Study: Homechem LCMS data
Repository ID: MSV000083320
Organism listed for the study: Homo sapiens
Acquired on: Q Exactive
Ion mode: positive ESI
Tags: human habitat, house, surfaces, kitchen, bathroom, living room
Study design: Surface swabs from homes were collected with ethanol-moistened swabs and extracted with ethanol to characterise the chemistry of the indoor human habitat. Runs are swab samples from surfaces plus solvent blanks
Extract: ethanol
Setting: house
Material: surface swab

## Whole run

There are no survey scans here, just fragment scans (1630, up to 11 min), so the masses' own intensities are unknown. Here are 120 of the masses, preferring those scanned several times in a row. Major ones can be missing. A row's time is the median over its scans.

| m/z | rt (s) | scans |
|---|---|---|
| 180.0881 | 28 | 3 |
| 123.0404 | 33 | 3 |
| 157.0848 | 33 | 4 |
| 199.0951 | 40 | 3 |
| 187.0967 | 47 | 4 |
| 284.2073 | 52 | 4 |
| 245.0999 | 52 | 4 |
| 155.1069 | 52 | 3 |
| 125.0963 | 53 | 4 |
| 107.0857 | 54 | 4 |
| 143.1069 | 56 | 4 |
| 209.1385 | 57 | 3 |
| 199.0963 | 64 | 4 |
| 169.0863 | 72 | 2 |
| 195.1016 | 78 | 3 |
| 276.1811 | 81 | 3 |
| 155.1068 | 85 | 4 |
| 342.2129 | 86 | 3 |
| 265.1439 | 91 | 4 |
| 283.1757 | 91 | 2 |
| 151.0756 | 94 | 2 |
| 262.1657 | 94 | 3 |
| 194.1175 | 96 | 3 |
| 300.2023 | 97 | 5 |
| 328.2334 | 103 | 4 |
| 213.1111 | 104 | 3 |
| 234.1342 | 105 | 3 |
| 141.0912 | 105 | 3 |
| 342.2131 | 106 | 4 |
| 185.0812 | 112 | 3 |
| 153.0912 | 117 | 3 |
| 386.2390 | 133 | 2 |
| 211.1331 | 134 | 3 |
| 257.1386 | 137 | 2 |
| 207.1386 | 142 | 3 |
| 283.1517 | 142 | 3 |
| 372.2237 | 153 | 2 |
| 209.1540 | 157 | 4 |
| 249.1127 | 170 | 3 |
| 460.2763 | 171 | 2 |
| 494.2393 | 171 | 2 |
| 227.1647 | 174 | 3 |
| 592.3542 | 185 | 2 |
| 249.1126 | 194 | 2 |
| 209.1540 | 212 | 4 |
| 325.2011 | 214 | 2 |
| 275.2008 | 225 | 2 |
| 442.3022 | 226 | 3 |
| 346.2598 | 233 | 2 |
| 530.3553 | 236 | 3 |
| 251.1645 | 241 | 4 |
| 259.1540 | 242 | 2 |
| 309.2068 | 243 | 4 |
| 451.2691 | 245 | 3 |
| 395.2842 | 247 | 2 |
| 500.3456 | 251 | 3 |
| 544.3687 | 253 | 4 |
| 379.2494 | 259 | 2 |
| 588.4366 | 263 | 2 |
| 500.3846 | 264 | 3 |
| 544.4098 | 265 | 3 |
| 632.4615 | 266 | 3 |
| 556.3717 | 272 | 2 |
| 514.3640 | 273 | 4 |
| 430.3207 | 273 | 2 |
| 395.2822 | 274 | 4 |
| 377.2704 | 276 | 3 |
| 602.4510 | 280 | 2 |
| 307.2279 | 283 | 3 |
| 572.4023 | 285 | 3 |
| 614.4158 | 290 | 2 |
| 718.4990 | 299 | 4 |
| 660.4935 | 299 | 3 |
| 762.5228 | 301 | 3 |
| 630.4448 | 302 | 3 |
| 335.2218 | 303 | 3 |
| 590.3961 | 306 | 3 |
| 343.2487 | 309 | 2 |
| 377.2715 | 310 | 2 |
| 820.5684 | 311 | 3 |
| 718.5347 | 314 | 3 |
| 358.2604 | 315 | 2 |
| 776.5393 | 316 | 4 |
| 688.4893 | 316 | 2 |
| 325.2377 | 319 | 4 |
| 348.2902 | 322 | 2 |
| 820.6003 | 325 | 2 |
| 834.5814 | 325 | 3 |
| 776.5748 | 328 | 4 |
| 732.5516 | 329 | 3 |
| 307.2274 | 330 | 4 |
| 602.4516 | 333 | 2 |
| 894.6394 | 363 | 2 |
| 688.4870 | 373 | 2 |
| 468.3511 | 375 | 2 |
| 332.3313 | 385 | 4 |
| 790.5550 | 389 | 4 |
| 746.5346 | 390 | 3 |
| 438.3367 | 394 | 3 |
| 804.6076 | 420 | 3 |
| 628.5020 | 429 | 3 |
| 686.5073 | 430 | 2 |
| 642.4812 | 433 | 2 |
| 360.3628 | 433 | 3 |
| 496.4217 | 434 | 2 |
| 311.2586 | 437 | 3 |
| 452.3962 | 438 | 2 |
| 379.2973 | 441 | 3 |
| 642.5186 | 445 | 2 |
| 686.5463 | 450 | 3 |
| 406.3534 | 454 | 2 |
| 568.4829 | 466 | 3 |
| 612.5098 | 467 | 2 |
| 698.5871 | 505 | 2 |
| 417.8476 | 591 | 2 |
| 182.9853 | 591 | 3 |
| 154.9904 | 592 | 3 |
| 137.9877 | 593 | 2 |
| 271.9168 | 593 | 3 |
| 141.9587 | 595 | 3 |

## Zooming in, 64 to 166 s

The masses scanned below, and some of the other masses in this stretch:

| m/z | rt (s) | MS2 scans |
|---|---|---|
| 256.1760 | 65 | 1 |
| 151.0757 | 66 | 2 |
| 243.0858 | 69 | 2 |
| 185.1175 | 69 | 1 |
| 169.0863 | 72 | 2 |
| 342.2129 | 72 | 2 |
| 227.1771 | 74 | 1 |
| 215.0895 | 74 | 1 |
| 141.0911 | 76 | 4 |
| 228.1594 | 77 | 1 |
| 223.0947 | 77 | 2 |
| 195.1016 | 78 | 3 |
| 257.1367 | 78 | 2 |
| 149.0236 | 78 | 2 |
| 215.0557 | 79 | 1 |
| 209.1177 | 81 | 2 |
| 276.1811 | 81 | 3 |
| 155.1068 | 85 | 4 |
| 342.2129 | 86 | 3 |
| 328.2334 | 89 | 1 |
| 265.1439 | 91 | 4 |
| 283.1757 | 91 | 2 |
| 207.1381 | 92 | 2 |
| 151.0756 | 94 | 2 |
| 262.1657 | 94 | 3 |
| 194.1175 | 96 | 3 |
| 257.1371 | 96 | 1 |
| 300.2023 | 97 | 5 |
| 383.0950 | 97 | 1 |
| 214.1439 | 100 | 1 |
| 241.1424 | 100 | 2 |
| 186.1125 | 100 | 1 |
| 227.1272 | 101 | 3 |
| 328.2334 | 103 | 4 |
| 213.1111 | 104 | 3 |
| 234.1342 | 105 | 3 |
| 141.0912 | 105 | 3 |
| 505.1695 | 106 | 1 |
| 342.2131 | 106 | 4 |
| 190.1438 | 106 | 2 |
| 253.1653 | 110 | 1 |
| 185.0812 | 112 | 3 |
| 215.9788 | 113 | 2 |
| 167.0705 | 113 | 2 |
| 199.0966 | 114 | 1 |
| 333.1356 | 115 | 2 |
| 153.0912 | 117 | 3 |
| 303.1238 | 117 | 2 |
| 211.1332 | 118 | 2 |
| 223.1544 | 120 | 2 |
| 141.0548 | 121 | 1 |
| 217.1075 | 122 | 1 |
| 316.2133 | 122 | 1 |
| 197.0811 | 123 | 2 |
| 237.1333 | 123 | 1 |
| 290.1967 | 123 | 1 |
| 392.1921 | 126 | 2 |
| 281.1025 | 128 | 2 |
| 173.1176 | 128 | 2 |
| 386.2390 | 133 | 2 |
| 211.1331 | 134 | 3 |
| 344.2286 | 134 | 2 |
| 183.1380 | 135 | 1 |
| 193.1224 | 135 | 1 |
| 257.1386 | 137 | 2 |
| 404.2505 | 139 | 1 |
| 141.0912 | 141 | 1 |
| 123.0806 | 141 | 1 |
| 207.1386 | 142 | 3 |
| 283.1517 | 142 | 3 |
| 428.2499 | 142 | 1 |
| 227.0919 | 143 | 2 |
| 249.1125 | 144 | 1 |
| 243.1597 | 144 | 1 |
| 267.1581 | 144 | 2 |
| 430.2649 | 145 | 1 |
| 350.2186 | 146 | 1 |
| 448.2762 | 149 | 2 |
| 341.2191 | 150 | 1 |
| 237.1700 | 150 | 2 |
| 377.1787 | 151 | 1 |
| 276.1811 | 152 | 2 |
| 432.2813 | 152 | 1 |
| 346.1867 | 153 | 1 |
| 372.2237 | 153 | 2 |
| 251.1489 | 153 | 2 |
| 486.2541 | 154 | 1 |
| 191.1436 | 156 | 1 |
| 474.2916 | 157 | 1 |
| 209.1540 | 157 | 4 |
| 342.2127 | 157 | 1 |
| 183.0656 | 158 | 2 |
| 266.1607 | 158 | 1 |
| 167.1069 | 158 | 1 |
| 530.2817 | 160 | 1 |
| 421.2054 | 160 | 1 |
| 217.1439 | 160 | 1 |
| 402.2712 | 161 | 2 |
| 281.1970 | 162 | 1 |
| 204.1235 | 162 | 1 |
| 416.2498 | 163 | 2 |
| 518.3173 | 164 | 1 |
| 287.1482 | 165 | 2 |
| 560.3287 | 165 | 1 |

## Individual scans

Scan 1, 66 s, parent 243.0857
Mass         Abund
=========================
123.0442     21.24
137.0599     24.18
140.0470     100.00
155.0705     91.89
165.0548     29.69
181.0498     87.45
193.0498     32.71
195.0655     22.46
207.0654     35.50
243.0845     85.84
Neutral losses: 2 H2O to 207.0654. By mass alone: 155.0705 C8H11O3+, 123.0442 C7H7O2+. No formula scored well. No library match. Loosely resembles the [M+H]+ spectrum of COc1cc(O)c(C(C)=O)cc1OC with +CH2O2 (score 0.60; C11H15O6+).

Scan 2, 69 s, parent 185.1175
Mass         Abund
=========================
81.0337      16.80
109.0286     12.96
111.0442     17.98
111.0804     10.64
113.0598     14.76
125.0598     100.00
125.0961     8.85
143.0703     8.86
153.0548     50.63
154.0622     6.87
Ion C10H17O3+, likely [M+H]+ of C10H16O3; structure open.
Assigned peaks: m/z 143.0703 C7H11O3+; m/z 125.0961 C8H13O+; m/z 125.0598 C7H9O2+; m/z 113.0598 C6H9O2+; m/z 111.0804 C7H11O+; m/z 111.0442 C6H7O2+; m/z 81.0337 C5H5O+

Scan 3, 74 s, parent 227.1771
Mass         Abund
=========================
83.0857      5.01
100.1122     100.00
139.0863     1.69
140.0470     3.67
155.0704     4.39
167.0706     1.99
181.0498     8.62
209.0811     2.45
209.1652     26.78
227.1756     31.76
[M+H]+ of C12H22N2O2; best candidate, uncertain: 1,8-diazacyclotetradecane-2,7-dione, O=C1CCCCC(=O)NCCCCCCN1.
Ranked candidates for C12H22N2O2 [M+H]+: 1,8-diazacyclotetradecane-2,7-dione, O=C1CCCCC(=O)NCCCCCCN1 (0.63); not listed (0.37)
Assigned peaks: m/z 227.1756 precursor; m/z 209.1652 C12H21N2O+; m/z 100.1122 C6H14N+; m/z 83.0857 C6H11+

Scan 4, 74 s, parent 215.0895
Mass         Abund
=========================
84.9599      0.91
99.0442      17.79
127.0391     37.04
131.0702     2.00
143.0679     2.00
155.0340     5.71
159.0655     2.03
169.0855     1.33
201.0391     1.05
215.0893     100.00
Tentative composition C8H16NaO5+. This ion alone may not settle the call.
Assigned peaks: m/z 215.0893 precursor; m/z 159.0655 C7H11O4+; m/z 143.0679 C5H12NaO3+; m/z 131.0702 C6H11O3+; m/z 127.0391 C6H7O3+; m/z 99.0442 C5H7O2+

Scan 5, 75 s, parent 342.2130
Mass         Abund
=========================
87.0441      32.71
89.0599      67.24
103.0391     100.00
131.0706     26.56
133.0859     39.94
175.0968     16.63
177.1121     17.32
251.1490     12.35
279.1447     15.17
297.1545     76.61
[M+NH4]+ of C14H28O8; a weak lead is CCOC(=O)COCCOCCOCCOCCOCCO or something close to it.
Ranked candidates for C14H28O8 [M+NH4]+: CCOC(=O)COCCOCCOCCOCCOCCO (0.42); not listed (0.58)
Assigned peaks: m/z 297.1545 C12H25O8+; m/z 279.1447 C12H23O7+; m/z 251.1490 C11H23O6+; m/z 177.1121 C8H17O4+; m/z 175.0968 C8H15O4+; m/z 131.0706 C6H11O3+; m/z 103.0391 C4H7O3+; m/z 89.0599 C4H9O2+; m/z 87.0441 C4H7O2+

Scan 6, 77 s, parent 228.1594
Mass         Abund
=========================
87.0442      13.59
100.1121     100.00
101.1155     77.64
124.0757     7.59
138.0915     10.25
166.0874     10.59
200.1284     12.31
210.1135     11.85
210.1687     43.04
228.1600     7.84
Ion formula C12H22NO3+; adduct and structure open.
Assigned peaks: m/z 228.1600 precursor; m/z 200.1284 C10H18NO3+; m/z 166.0874 C9H12NO2+; m/z 138.0915 C8H12NO+; m/z 124.0757 C7H10NO+; m/z 100.1121 C6H14N+; m/z 87.0442 C4H7O2+

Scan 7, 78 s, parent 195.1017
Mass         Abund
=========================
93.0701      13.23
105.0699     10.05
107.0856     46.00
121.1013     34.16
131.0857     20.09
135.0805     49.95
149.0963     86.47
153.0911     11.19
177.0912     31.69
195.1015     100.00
Ion formula C11H15O3+; adduct and structure open.
Assigned peaks: m/z 195.1015 precursor; m/z 177.0912 C11H13O2+; m/z 153.0911 C9H13O2+; m/z 149.0963 C10H13O+; m/z 135.0805 C9H11O+; m/z 131.0857 C10H11+; m/z 121.1013 C9H13+; m/z 107.0856 C8H11+; m/z 105.0699 C8H9+; m/z 93.0701 C7H9+

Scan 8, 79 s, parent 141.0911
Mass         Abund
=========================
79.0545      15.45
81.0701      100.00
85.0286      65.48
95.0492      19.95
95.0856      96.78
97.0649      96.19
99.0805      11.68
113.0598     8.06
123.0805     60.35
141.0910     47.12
Ion formula C8H13O2+; adduct and structure open.
Ranked candidates: 3-(oxan-2-yl)propanoic acid, O=C(O)CCC1CCCCO1 as [M+H-H2O]+ (0.11); Dimedone, CC1(C)CC(=O)CC(=O)C1 as [M+H]+ (0.10); 5-(1-hydroxy-2-methylpropyl)oxolan-2-one, CC(C)C(O)C1CCC(=O)O1 as [M+H-H2O]+ (0.06); not listed (0.73)
Assigned peaks: m/z 141.0910 precursor; m/z 123.0805 C8H11O+; m/z 113.0598 C6H9O2+; m/z 99.0805 C6H11O+; m/z 97.0649 C6H9O+; m/z 95.0856 C7H11+; m/z 95.0492 C6H7O+; m/z 85.0286 C4H5O2+; m/z 81.0701 C6H9+; m/z 79.0545 C6H7+

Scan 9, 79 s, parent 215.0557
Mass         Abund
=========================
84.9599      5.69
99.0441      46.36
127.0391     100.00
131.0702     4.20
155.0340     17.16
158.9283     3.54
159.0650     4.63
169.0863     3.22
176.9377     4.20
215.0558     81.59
Ion C9H11O6+, likely [M+H]+ of C9H10O6; structure open.
Ranked candidates for C9H10O6 [M+H]+: COC(=O)C=C1OC(=O)C(OC)=C1OC (in silico) (0.10); dimethyl 4,5-dioxocyclopentane-1,3-dicarboxylate, COC(=O)C1CC(C(=O)OC)C(=O)C1=O (0.03); COC(=O)c1ccc(C(O)C(=O)OC)o1 (0.03); not listed (0.84)
Assigned peaks: m/z 215.0558 precursor; m/z 159.0650 C7H11O4+; m/z 155.0340 C7H7O4+; m/z 131.0702 C6H11O3+; m/z 127.0391 C6H7O3+; m/z 99.0441 C5H7O2+

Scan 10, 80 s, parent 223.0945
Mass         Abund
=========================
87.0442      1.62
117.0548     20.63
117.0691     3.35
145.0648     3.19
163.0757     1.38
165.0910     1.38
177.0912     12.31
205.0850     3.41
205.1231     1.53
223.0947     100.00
Ion C10H16NaO4+, likely [M+Na]+ of C10H16O4; structure open.
Assigned peaks: m/z 223.0947 precursor; m/z 165.0910 C10H13O2+; m/z 163.0757 C10H11O2+; m/z 145.0648 C10H9O+; m/z 117.0691 C9H9+; m/z 117.0548 C5H9O3+; m/z 87.0442 C4H7O2+

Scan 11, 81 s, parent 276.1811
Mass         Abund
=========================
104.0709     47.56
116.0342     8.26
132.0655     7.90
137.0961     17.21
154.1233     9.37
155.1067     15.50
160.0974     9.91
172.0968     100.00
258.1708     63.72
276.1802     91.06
Ion C13H26NO5+, likely [M+H]+ of C13H25NO5; structure open.
Assigned peaks: m/z 276.1802 precursor; m/z 258.1708 C13H24NO4+; m/z 172.0968 C8H14NO3+; m/z 160.0974 C7H14NO3+; m/z 155.1067 C9H15O2+; m/z 154.1233 C9H16NO+; m/z 137.0961 C9H13O+; m/z 132.0655 C5H10NO3+; m/z 116.0342 C4H6NO3+; m/z 104.0709 C4H10NO2+

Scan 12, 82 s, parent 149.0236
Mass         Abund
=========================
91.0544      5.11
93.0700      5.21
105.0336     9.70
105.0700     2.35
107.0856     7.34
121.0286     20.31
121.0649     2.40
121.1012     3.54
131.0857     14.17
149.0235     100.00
Ion formula C8H5O3+; adduct and structure open.

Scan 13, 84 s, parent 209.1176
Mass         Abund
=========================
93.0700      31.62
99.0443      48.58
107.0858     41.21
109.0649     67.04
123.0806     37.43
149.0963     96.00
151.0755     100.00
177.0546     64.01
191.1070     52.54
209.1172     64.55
Ion formula C12H17O3+; adduct and structure open.
Assigned peaks: m/z 209.1172 precursor; m/z 191.1070 C12H15O2+; m/z 151.0755 C9H11O2+; m/z 149.0963 C10H13O+; m/z 123.0806 C8H11O+; m/z 109.0649 C7H9O+; m/z 107.0858 C8H11+; m/z 99.0443 C5H7O2+; m/z 93.0700 C7H9+

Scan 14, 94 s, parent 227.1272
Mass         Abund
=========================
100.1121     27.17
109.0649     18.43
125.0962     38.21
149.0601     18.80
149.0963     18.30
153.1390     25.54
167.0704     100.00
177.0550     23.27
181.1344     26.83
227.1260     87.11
By mass alone: 153.1390 C9H17N2+, 149.0963 C10H13O+, 125.0962 C8H13O+, 109.0649 C7H9O+. No formula scored well. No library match.

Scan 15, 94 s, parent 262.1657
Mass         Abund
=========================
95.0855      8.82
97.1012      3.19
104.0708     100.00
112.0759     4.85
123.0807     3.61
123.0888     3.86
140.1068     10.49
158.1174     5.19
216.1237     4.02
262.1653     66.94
Ion C12H24NO5+, likely [M+H]+ of C12H23NO5; structure open.
Assigned peaks: m/z 262.1653 precursor; m/z 216.1237 C10H18NO4+; m/z 158.1174 C8H16NO2+; m/z 140.1068 C8H14NO+; m/z 112.0759 C6H10NO+; m/z 104.0708 C4H10NO2+; m/z 95.0855 C7H11+

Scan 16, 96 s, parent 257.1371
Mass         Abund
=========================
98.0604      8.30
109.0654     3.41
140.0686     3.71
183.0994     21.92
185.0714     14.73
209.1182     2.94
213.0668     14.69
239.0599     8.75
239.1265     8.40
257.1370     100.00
Tentative composition C11H22NaO5+. This scan alone may not settle the call.

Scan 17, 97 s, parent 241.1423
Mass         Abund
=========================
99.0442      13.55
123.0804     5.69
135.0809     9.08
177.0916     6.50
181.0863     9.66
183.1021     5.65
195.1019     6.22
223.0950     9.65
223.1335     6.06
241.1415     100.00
By mass alone: 135.0809 C9H11O+, 123.0804 C8H11O+, 99.0442 C5H7O2+. No formula scored well. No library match.

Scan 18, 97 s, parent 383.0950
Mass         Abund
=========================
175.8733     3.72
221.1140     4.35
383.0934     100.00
Tentative composition C15H20NaO10+. This scan alone may not settle the call.

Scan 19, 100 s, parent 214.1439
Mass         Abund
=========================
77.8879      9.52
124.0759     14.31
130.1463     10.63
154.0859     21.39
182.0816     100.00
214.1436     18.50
Ion C11H20NO3+, likely [M+H]+ of C11H19NO3; structure open.

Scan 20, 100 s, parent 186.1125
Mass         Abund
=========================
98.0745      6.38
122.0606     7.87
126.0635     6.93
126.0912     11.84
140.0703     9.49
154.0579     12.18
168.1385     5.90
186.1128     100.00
Tentative composition C9H16NO3+.

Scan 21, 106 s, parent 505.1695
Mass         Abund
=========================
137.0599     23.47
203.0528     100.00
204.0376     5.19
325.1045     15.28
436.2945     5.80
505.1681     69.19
Ion formula C23H30NaO11+; adduct and structure open.
Assigned peaks: m/z 505.1681 precursor; m/z 325.1045 C17H18NaO5+; m/z 203.0528 C6H12NaO6+; m/z 137.0599 C8H9O2+

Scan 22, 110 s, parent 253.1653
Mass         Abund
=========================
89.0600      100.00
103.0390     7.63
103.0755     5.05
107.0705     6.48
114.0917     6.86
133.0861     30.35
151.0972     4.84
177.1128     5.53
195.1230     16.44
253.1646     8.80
Ion C11H25O6+, likely [M+H]+ of C11H24O6; structure open. Class: Organooxygen compounds.
Assigned peaks: m/z 253.1646 precursor; m/z 195.1230 C8H19O5+; m/z 177.1128 C8H17O4+; m/z 151.0972 C6H15O4+; m/z 107.0705 C4H11O3+; m/z 103.0755 C5H11O2+; m/z 103.0390 C4H7O3+; m/z 89.0600 C4H9O2+

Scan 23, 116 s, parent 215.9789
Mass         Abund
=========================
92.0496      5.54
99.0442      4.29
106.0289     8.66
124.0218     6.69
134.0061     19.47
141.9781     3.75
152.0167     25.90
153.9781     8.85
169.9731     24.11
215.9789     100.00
C7H5NO3S2, seen as [M+H]+. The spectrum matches 2-Benzothiazolesulfonic acid, n1c(S(=O)(=O)O)sc2ccccc12 (MSI level 2).
Assigned peaks: m/z 215.9789 precursor; m/z 169.9731 C6H4NOS2+; m/z 153.9781 C6H4NS2+; m/z 152.0167 C7H6NOS+; m/z 141.9781 C5H4NS2+; m/z 134.0061 C7H4NS+ from *c1nc2ccccc2s1; m/z 124.0218 C6H6NS+; m/z 106.0289 C6H4NO+; m/z 92.0496 C6H6N+

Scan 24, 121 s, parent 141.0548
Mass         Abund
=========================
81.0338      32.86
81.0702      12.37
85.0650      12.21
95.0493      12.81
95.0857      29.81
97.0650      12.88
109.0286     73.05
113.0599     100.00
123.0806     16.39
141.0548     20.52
Ion formula C7H9O3+; adduct and structure open.
Assigned peaks: m/z 141.0548 precursor; m/z 113.0599 C6H9O2+; m/z 109.0286 C6H5O2+; m/z 97.0650 C6H9O+; m/z 95.0493 C6H7O+; m/z 85.0650 C5H9O+; m/z 81.0338 C5H5O+

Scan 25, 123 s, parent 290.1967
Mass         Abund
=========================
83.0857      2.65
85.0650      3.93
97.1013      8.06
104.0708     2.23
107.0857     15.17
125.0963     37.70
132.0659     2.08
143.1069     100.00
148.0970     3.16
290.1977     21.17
Ion formula C14H28NO5+; adduct and structure open.
Assigned peaks: m/z 290.1977 precursor; m/z 143.1069 C8H15O2+; m/z 125.0963 C8H13O+; m/z 107.0857 C8H11+; m/z 97.1013 C7H13+

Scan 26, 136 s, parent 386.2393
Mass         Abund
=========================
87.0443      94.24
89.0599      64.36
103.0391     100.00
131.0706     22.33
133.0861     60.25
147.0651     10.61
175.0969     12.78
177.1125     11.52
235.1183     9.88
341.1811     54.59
Ion C16H36NO9+, likely [M+NH4]+ of C16H32O9; structure open.
Ranked candidates for C16H32O9 [M+NH4]+: CCOC(=O)COCCOCCOCCOCCOCCOCCO (0.16); not listed (0.84)
Assigned peaks: m/z 341.1811 C14H29O9+; m/z 177.1125 C8H17O4+; m/z 175.0969 C8H15O4+; m/z 147.0651 C6H11O4+; m/z 131.0706 C6H11O3+; m/z 103.0391 C4H7O3+; m/z 89.0599 C4H9O2+; m/z 87.0443 C4H7O2+

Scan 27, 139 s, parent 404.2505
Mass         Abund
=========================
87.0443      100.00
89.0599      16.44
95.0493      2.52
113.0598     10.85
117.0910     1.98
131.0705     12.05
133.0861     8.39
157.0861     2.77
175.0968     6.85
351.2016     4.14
Ion formula C16H38NO10+; adduct and structure open. This ion alone may not settle the call.
Assigned peaks: m/z 351.2016 C16H31O8+; m/z 175.0968 C8H15O4+; m/z 131.0705 C6H11O3+; m/z 113.0598 C6H9O2+; m/z 89.0599 C4H9O2+; m/z 87.0443 C4H7O2+

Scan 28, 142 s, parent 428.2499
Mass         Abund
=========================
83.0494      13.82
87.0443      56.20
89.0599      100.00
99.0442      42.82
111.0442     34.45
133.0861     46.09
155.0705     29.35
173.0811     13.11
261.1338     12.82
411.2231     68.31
Ion C18H38NO10+, likely [M+NH4]+ of C18H34O10; structure open.
Assigned peaks: m/z 411.2231 C18H35O10+; m/z 173.0811 C8H13O4+; m/z 155.0705 C8H11O3+; m/z 111.0442 C6H7O2+; m/z 99.0442 C5H7O2+; m/z 89.0599 C4H9O2+; m/z 87.0443 C4H7O2+; m/z 83.0494 C5H7O+

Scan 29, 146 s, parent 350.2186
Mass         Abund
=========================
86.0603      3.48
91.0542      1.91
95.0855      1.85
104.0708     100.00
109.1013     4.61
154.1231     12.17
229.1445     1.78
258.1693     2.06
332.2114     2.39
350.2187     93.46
Formula only (level 4): ion C16H32NO7+; adduct uncertain.
Assigned peaks: m/z 350.2187 precursor; m/z 154.1231 C9H16NO+; m/z 109.1013 C8H13+; m/z 104.0708 C4H10NO2+

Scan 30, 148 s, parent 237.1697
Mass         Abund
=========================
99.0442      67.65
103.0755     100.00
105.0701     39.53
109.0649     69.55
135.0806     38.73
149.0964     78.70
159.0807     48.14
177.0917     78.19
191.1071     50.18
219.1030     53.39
Ion C11H25O5+, likely [M+H]+ of C11H24O5; structure open. Class: Organooxygen compounds.
Assigned peaks: m/z 149.0964 C10H13O+; m/z 135.0806 C9H11O+; m/z 109.0649 C7H9O+; m/z 105.0701 C8H9+; m/z 103.0755 C5H11O2+; m/z 99.0442 C5H7O2+

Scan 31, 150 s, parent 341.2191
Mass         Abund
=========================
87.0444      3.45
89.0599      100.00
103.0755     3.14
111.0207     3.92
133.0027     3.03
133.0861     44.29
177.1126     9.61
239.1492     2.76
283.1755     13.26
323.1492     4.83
Ion C15H33O8+, likely [M+H]+ of C15H32O8; structure open.
Ranked candidates for C15H32O8 [M+H]+: CC(O)COCCOCCOCCOCCOCCOCCO (0.26); COCCOCCOCCOCCOCCOCCOCCO (0.21); OCCCOCCOCCOCCOCCOCCOCCO (0.10); CC(CO)OCCOCCOCCOCCOCCOCCO (in silico) (0.08); not listed (0.35)
Assigned peaks: m/z 283.1755 C12H27O7+; m/z 177.1126 C8H17O4+; m/z 89.0599 C4H9O2+

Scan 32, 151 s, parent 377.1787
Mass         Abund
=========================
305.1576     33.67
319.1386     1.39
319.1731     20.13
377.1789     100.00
Tentative composition C15H30NaO9+.
Ranked candidates for C15H30O9 [M+Na]+: O=C(O)CCOCCOCCOCCOCCOCCOCCO (0.43); not listed (0.57)
Assigned peaks: m/z 377.1789 precursor; m/z 319.1731 C13H28NaO7+; m/z 305.1576 C12H26NaO7+

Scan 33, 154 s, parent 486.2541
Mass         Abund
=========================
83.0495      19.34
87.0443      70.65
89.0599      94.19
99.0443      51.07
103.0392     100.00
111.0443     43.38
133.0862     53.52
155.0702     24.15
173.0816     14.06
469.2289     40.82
Ion C20H40NO12+, likely [M+NH4]+ of C20H36O12; structure open.
Assigned peaks: m/z 469.2289 C20H37O12+; m/z 173.0816 C8H13O4+; m/z 155.0702 C8H11O3+; m/z 111.0443 C6H7O2+; m/z 103.0392 C4H7O3+; m/z 99.0443 C5H7O2+; m/z 89.0599 C4H9O2+; m/z 87.0443 C4H7O2+; m/z 83.0495 C5H7O+

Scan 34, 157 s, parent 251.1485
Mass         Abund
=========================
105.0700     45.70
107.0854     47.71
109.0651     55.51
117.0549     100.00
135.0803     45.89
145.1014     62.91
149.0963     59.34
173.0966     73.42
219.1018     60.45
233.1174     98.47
Tentative composition C11H23O6+. This spectrum alone may not be enough to confirm it.
Assigned peaks: m/z 149.0963 C10H13O+; m/z 135.0803 C9H11O+; m/z 117.0549 C5H9O3+; m/z 109.0651 C7H9O+; m/z 107.0854 C8H11+; m/z 105.0700 C8H9+

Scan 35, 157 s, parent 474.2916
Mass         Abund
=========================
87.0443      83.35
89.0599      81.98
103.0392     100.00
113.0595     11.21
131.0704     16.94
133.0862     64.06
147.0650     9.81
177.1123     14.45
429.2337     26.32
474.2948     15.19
Ion C20H44NO11+, likely [M+NH4]+ of C20H40O11; structure open.
Ranked candidates for C20H40O11 [M+NH4]+: CCOC(=O)COCCOCCOCCOCCOCCOCCOCCOCCO (in silico) (0.19); not listed (0.81)
Assigned peaks: m/z 474.2948 precursor; m/z 429.2337 C18H37O11+; m/z 177.1123 C8H17O4+; m/z 147.0650 C6H11O4+; m/z 131.0704 C6H11O3+; m/z 113.0595 C6H9O2+; m/z 103.0392 C4H7O3+; m/z 89.0599 C4H9O2+; m/z 87.0443 C4H7O2+

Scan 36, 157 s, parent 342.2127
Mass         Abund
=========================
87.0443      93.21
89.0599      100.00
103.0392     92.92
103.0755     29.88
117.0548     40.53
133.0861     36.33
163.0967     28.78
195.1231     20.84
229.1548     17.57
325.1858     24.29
Ion formula C14H32NO8+; adduct and structure open.
Assigned peaks: m/z 325.1858 C14H29O8+; m/z 195.1231 C8H19O5+; m/z 163.0967 C7H15O4+; m/z 117.0548 C5H9O3+; m/z 103.0755 C5H11O2+; m/z 103.0392 C4H7O3+; m/z 89.0599 C4H9O2+; m/z 87.0443 C4H7O2+

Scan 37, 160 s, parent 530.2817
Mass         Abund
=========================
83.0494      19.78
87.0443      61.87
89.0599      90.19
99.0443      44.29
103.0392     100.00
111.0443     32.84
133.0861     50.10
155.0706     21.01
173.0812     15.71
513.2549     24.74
Ion C22H44NO13+, likely [M+NH4]+ of C22H40O13; structure open.
Assigned peaks: m/z 513.2549 C22H41O13+; m/z 173.0812 C8H13O4+; m/z 155.0706 C8H11O3+; m/z 111.0443 C6H7O2+; m/z 103.0392 C4H7O3+; m/z 99.0443 C5H7O2+; m/z 89.0599 C4H9O2+; m/z 87.0443 C4H7O2+; m/z 83.0494 C5H7O+

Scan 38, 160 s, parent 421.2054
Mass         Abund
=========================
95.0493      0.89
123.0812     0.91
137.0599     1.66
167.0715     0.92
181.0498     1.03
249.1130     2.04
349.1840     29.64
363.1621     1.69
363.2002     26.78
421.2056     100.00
Ion C17H34NaO10+, likely [M+Na]+ of C17H34O10; structure open. This ion alone may not settle the call.
Assigned peaks: m/z 421.2056 precursor; m/z 363.2002 C15H32NaO8+; m/z 363.1621 C14H28NaO9+; m/z 349.1840 C14H30NaO8+; m/z 249.1130 C14H17O4+; m/z 137.0599 C8H9O2+

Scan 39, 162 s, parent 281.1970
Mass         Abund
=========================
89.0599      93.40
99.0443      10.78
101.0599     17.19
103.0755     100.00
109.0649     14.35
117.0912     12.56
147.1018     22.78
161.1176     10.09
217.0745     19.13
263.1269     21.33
Ion C13H29O6+, likely [M+H]+ of C13H28O6; structure open.
Assigned peaks: m/z 161.1176 C8H17O3+; m/z 147.1018 C7H15O3+; m/z 117.0912 C6H13O2+; m/z 109.0649 C7H9O+; m/z 103.0755 C5H11O2+; m/z 101.0599 C5H9O2+; m/z 99.0443 C5H7O2+; m/z 89.0599 C4H9O2+

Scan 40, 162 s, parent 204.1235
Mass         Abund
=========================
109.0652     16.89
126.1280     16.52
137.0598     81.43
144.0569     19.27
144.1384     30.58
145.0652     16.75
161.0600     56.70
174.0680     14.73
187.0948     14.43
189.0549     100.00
Tentative composition C9H18NO4+.

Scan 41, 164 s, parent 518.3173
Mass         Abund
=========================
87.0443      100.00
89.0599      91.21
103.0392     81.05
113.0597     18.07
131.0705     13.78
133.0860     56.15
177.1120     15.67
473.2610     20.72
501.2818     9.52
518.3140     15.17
Ion C22H48NO12+, likely [M+NH4]+ of C22H44O12; structure open. Class: Carboxylic acids and derivatives.
Ranked candidates for C22H44O12 [M+NH4]+: CCOC(=O)COCCOCCOCCOCCOCCOCCOCCOCCOCCO (in silico) (0.20); COC(=O)CCOCCOCCOCCOCCOCCOCCOCCOCCOCCO (0.03); not listed (0.77)
Assigned peaks: m/z 518.3140 precursor; m/z 473.2610 C20H41O12+; m/z 177.1120 C8H17O4+; m/z 131.0705 C6H11O3+; m/z 113.0597 C6H9O2+; m/z 103.0392 C4H7O3+; m/z 89.0599 C4H9O2+; m/z 87.0443 C4H7O2+

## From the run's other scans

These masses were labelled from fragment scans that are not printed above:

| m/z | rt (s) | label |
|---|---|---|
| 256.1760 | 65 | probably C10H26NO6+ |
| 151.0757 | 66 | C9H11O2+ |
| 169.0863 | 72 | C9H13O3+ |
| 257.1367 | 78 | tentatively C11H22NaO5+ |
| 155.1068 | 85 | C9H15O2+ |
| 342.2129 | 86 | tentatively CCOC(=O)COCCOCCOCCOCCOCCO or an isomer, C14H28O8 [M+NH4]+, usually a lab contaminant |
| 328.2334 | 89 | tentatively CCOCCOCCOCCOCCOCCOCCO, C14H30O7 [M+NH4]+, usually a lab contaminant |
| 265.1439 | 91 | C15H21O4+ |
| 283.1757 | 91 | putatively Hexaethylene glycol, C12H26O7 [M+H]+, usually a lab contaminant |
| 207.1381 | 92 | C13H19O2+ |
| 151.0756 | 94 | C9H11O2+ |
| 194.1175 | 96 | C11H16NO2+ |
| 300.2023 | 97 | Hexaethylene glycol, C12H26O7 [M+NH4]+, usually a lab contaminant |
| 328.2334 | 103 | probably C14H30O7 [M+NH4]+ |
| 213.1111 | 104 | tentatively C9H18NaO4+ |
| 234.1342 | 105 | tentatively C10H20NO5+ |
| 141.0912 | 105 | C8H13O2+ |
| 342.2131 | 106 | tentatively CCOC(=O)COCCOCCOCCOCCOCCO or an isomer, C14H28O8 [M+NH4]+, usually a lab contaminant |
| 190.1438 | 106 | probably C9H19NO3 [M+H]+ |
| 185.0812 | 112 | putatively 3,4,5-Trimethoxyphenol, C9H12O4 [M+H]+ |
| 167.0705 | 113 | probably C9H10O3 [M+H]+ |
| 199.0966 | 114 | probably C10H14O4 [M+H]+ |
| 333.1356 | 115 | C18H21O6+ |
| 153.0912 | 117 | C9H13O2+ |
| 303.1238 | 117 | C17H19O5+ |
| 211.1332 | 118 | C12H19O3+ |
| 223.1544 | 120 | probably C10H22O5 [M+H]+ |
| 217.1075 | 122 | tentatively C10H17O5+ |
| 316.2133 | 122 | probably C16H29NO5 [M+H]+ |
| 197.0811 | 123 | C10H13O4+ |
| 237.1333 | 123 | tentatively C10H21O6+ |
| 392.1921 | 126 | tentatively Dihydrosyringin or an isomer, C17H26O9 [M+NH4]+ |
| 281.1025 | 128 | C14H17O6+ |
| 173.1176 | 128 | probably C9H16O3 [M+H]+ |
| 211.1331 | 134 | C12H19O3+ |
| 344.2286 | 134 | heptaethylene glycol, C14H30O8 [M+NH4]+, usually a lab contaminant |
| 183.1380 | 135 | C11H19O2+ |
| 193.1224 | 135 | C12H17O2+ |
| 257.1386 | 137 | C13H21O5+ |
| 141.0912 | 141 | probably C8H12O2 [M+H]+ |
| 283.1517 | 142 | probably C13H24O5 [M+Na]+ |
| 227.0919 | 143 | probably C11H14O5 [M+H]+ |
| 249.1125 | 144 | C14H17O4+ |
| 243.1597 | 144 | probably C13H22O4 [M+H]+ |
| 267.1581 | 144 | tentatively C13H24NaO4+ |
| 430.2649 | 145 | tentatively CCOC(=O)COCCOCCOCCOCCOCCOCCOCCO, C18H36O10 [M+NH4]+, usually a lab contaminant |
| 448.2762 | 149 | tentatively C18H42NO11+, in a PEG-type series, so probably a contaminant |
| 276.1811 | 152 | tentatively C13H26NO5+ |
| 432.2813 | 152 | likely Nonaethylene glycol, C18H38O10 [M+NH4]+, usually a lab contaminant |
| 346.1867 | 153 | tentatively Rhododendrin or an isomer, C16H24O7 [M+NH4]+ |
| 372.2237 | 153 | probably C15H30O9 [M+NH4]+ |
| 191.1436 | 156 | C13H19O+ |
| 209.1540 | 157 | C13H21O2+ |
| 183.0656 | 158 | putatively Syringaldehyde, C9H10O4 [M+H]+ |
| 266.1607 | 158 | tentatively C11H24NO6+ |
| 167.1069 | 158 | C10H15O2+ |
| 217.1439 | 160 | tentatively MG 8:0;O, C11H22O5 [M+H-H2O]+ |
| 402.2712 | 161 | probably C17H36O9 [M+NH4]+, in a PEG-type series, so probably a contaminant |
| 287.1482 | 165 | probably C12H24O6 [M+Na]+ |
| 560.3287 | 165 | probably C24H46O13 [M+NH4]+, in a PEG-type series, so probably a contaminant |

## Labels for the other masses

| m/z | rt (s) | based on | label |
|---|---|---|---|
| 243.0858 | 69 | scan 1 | unlabelled |
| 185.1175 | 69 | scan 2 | probably C10H16O3 [M+H]+ |
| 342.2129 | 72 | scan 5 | tentatively CCOC(=O)COCCOCCOCCOCCOCCO or an isomer, C14H28O8 [M+NH4]+, usually a lab contaminant |
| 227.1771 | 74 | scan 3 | tentatively 1,8-diazacyclotetradecane-2,7-dione, C12H22N2O2 [M+H]+, usually a lab contaminant |
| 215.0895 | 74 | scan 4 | tentatively C8H16NaO5+ |
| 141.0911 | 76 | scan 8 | C8H13O2+ |
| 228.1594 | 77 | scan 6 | C12H22NO3+ |
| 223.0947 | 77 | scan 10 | probably C10H16O4 [M+Na]+ |
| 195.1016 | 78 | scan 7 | C11H15O3+ |
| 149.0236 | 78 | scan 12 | probably C8H5O3+ |
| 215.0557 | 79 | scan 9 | probably C9H10O6 [M+H]+ |
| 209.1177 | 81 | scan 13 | C12H17O3+ |
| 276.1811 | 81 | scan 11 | probably C13H25NO5 [M+H]+ |
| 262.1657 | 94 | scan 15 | probably C12H23NO5 [M+H]+ |
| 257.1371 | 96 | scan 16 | tentatively C11H22NaO5+ |
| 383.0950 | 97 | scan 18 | tentatively C15H20NaO10+ |
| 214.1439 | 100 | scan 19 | probably C11H19NO3 [M+H]+ |
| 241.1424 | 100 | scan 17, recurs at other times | unlabelled (perhaps background, or a peak's tail) |
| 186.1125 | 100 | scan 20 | tentatively C9H16NO3+ |
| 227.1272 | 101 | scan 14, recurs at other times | unlabelled (perhaps background, or a peak's tail) |
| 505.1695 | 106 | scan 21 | C23H30NaO11+ |
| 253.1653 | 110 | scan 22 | probably C11H24O6 [M+H]+ |
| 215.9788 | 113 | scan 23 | putatively 2-Benzothiazolesulfonic acid, C7H5NO3S2 [M+H]+, usually a lab contaminant |
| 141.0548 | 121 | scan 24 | C7H9O3+ |
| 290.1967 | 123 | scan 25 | C14H28NO5+ |
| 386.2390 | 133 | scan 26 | probably C16H32O9 [M+NH4]+, in a PEG-type series, so probably a contaminant |
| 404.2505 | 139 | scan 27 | probably C16H38NO10+, in a PEG-type series, so probably a contaminant |
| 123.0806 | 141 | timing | probably [M+H-H2O]+ of the molecule that gives 141.0912 (C8H12O2) |
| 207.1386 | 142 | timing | probably [M+H-2H2O]+ of the molecule that gives 243.1597 (C13H22O4) |
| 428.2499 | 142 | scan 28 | probably C18H34O10 [M+NH4]+, in a PEG-type series, so probably a contaminant |
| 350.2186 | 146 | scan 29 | C16H32NO7+ |
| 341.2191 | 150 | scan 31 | probably C15H32O8 [M+H]+ |
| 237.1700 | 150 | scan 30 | probably C11H24O5 [M+H]+ |
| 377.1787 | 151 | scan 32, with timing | probably [M+Na]+ of the molecule that gives 372.2237 (C15H30O9) |
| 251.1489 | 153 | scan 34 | tentatively C11H23O6+ |
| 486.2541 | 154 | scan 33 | probably C20H36O12 [M+NH4]+ |
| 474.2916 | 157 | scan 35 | probably C20H40O11 [M+NH4]+, in a PEG-type series, so probably a contaminant |
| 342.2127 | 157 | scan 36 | C14H32NO8+, in a PEG-type series, so probably a contaminant |
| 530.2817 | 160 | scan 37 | probably C22H40O13 [M+NH4]+ |
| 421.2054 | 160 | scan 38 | probably C17H34O10 [M+Na]+ |
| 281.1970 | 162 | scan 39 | probably C13H28O6 [M+H]+ |
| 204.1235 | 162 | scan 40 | tentatively C9H18NO4+ |
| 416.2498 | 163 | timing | probably [M+NH4]+ of the molecule that gives 421.2054 (C17H34O10) |
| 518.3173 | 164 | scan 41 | probably C22H44O12 [M+NH4]+, in a PEG-type series, so probably a contaminant |

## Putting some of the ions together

- At 141 s, 2 masses probably come from one molecule, C8H12O2: 141.0912 [M+H]+ and 123.0806 [M+H-H2O]+.
- At 144 s, 2 masses probably come from one molecule, C13H22O4: 243.1597 [M+H]+ and 207.1386 [M+H-2H2O]+.
- At 153 s, 2 masses probably come from one molecule, C15H30O9: 372.2237 [M+NH4]+ and 377.1787 [M+Na]+.
- At 160 s, 2 masses probably come from one molecule, C17H34O10: 421.2054 [M+Na]+ and 416.2498 [M+NH4]+.